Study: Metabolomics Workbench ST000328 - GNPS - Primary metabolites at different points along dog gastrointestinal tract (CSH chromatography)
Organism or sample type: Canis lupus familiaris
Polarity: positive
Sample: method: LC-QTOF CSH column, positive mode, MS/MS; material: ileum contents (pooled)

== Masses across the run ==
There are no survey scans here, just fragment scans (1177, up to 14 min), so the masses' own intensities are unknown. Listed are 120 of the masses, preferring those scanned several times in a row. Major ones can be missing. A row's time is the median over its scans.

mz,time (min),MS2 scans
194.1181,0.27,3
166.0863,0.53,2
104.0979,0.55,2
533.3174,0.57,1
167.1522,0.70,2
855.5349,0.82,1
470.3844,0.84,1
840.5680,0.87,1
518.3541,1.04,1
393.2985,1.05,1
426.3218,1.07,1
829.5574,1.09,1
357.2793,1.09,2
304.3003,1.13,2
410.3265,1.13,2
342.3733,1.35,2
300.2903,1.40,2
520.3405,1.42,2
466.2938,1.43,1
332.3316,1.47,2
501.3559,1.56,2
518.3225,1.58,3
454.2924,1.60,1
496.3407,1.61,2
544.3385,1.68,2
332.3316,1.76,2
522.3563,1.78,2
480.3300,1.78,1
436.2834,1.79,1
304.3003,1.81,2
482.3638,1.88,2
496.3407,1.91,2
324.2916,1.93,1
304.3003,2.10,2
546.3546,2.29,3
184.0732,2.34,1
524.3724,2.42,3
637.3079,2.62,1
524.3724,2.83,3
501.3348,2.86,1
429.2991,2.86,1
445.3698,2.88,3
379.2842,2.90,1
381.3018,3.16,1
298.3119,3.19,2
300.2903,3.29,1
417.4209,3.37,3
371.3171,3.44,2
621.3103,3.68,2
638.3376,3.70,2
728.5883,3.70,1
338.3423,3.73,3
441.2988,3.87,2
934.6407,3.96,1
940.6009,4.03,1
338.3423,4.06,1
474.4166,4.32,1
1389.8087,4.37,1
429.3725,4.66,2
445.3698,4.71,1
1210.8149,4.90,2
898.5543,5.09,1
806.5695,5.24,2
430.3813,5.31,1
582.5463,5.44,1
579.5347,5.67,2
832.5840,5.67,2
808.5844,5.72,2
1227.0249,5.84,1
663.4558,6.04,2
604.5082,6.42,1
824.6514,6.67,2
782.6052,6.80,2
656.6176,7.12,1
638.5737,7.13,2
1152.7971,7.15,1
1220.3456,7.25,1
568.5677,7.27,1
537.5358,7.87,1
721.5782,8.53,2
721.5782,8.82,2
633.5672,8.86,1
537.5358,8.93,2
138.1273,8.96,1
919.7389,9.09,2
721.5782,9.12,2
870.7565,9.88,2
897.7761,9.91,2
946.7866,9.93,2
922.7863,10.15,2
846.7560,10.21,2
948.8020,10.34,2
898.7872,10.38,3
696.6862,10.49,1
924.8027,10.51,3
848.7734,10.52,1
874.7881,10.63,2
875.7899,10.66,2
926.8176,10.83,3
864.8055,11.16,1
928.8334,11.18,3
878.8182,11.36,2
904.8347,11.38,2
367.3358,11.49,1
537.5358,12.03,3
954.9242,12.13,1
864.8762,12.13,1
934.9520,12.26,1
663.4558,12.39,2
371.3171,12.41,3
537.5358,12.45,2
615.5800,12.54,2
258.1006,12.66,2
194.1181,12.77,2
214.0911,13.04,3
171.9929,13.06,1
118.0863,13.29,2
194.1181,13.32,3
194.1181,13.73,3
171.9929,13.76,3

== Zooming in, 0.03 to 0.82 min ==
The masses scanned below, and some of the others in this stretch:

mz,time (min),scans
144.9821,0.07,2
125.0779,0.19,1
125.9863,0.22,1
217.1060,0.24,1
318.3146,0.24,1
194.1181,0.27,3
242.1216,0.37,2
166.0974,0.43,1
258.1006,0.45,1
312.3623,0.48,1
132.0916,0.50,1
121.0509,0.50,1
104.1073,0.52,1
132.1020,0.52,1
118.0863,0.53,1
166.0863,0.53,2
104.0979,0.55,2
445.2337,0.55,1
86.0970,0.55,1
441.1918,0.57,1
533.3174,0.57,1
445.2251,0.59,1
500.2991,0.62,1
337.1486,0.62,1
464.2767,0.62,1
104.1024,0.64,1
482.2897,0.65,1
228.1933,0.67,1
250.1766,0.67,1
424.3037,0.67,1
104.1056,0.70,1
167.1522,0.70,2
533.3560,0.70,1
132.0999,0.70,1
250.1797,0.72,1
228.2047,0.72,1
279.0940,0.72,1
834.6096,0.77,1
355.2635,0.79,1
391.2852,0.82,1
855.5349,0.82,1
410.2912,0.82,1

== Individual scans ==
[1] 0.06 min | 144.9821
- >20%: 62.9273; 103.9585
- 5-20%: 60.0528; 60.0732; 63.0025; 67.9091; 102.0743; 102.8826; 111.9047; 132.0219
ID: Likely inorganic or metal-containing ion. This scan alone may not settle the call. (p = 0.78)

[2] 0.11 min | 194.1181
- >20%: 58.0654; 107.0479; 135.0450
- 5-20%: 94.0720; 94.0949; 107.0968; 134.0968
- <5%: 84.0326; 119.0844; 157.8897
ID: The ion is C11H16NO2+. This scan alone may not settle the call.

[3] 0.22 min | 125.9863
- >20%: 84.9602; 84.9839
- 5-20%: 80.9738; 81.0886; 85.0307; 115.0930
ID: Likely inorganic or metal-containing ion. (p = 0.65)

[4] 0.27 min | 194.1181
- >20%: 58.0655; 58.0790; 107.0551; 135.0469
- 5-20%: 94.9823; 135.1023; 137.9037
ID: Likely formula C11H15NO2 ([M+H]+, ion C11H16NO2+). Much of the strong signal is not assigned to this ion.

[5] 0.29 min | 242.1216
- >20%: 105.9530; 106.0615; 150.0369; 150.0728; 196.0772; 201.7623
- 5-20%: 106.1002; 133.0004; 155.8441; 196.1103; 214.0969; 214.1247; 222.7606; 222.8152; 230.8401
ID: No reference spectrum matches. No confident formula. Mass differences fit CO to 214.1247, C2H6O to 196.0772.

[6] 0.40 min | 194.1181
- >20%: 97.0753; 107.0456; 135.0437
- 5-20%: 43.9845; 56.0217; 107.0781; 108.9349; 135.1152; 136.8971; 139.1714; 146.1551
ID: Tentative composition C11H16NO2+. Much of the strong signal is not assigned to this ion.

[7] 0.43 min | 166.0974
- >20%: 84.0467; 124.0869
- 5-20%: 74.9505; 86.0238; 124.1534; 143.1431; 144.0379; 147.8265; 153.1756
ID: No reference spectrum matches. No confident formula. Mass differences fit C2H2O to 124.0869.

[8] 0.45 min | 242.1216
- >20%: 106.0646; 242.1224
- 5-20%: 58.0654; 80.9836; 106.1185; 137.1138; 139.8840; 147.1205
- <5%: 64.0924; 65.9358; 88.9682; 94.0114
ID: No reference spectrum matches. Ranked ion formulas (unconfirmed): C12H20NO2S+ 0.47. Small ions: 106.0646 C7H8N+, 58.0654 C3H8N+.

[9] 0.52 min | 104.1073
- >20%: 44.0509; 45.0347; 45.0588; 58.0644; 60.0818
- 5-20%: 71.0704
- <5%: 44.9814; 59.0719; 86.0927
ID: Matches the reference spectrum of Choline. Formula C5H14NO, ion [M]+, structure C[N+](C)(C)CCO.
Fragment ions:
  58.0644 = C3H8N+ dimethyliminium

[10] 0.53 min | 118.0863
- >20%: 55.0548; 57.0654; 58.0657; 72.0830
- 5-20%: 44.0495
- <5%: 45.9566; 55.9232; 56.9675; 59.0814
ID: The ion is C5H12NO2+. (p = 1.00).
Fragment ions:
  58.0657 = C3H8N+
  55.0548 = C4H7+
  44.0495 = C2H6N+

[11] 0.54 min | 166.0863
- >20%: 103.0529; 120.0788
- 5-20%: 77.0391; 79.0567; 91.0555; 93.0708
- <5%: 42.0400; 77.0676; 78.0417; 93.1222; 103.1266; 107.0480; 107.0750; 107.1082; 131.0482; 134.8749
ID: The ion is C9H12NO2+. This scan alone may not settle the call.

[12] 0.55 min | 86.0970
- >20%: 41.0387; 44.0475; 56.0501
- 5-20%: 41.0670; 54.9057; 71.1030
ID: Likely formula C5H11N ([M+H]+, ion C5H12N+). (p = 0.91).
Chance of each structure for C5H11N [M+H]+:
  Piperidine, C1CCNCC1 (0.21)
  pentan-3-imine, CCC(=N)CC (0.08)
  2-ethyl-3-methylaziridine, CCC1NC1C (0.06)
  2-ethyl-2-methylaziridine, CCC1(C)CN1 (0.04)
  1-ethylcyclopropan-1-amine, CCC1(N)CC1 (0.03)
  not listed (0.58)
Fragment ions:
  56.0501 = C3H6N+
  41.0387 = C3H5+

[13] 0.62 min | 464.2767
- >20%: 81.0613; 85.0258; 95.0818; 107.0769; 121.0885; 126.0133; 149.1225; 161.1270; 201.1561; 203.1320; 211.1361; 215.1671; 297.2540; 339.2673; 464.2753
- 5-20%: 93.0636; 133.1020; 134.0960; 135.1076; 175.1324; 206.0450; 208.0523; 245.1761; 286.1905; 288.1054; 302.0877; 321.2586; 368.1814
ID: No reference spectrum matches. No confident formula. Small ions: 134.0960 C9H12N+.

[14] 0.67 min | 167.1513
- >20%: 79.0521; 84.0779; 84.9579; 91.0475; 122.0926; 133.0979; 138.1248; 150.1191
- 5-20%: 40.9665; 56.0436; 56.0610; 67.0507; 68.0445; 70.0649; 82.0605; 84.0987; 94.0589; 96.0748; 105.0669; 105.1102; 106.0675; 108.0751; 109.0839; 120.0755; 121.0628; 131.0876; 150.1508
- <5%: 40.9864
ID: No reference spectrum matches. No confident formula. Mass differences fit C2H7N to 122.0926.

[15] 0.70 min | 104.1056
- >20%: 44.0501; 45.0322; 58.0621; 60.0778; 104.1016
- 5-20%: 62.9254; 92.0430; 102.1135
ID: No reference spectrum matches. No confident formula. Mass differences fit C2H6O to 58.0621, C3H9N to 45.0322.

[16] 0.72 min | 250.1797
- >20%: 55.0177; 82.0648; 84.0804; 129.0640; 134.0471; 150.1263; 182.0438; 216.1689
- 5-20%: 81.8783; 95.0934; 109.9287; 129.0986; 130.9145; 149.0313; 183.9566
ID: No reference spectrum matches. No confident formula. Small ions: 84.0804 C5H10N+, 82.0648 C5H8N+, 55.0177 C3H3O+. Possible markers: 84.0804 (lysine or pipecolate immonium).

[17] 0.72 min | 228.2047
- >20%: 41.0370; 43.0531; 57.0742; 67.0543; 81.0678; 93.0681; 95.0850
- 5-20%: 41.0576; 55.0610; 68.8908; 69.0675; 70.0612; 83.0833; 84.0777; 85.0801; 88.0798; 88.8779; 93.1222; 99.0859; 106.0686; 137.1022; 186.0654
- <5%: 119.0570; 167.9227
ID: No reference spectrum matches. No confident formula. Small ions: 95.0850 C7H11+.

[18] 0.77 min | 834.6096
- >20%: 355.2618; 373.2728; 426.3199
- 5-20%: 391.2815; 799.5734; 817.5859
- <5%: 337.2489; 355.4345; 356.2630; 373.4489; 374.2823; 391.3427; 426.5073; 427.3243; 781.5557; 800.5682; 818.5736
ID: The ion is C48H84NO10+. (p = 0.95).
Fragment ions:
  426.3199 = C24H44NO5+
  391.2815 = C24H39O4+
  373.2728 = C24H37O3+
  355.2618 = C24H35O2+

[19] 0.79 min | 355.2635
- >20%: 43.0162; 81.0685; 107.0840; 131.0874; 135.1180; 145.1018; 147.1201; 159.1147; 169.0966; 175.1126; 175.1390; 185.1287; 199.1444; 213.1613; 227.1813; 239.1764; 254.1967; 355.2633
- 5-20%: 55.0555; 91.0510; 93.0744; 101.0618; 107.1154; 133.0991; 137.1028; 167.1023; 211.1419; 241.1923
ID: The ion is C24H35O2+. Much of the strong signal is not assigned to this ion.

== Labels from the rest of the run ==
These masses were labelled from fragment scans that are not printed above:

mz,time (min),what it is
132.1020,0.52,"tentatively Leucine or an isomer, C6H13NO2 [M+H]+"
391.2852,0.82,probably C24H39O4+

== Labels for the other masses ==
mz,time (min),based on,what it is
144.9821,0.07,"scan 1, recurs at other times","probably an inorganic or metal-containing ion (perhaps background, or a peak's tail)"
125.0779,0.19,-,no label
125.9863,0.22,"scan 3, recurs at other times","probably an inorganic or metal-containing ion (perhaps background, or a peak's tail)"
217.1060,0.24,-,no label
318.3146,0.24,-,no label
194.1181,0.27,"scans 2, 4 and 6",probably C11H15NO2 [M+H]+ (the spectrum may be mixed)
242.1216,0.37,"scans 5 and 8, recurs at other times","no label (perhaps background, or a peak's tail)"
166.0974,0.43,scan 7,no label
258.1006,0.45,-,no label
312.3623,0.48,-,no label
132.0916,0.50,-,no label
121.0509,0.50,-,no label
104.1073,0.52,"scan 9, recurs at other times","putatively Choline, C5H14NO [M]+ (perhaps background, or a peak's tail)"
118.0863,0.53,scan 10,C5H12NO2+
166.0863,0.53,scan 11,probably C9H12NO2+
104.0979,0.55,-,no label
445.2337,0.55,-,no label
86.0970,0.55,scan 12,probably C5H11N [M+H]+
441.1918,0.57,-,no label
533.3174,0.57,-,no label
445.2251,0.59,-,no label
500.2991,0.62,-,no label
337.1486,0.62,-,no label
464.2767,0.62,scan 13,no label
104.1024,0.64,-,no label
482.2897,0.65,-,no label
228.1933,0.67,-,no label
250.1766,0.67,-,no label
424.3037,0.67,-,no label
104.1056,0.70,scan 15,no label
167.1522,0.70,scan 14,no label
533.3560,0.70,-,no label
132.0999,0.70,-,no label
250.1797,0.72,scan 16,no label
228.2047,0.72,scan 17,no label
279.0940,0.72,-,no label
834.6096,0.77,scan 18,C48H84NO10+
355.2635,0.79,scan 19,probably C24H35O2+ (the spectrum may be mixed)
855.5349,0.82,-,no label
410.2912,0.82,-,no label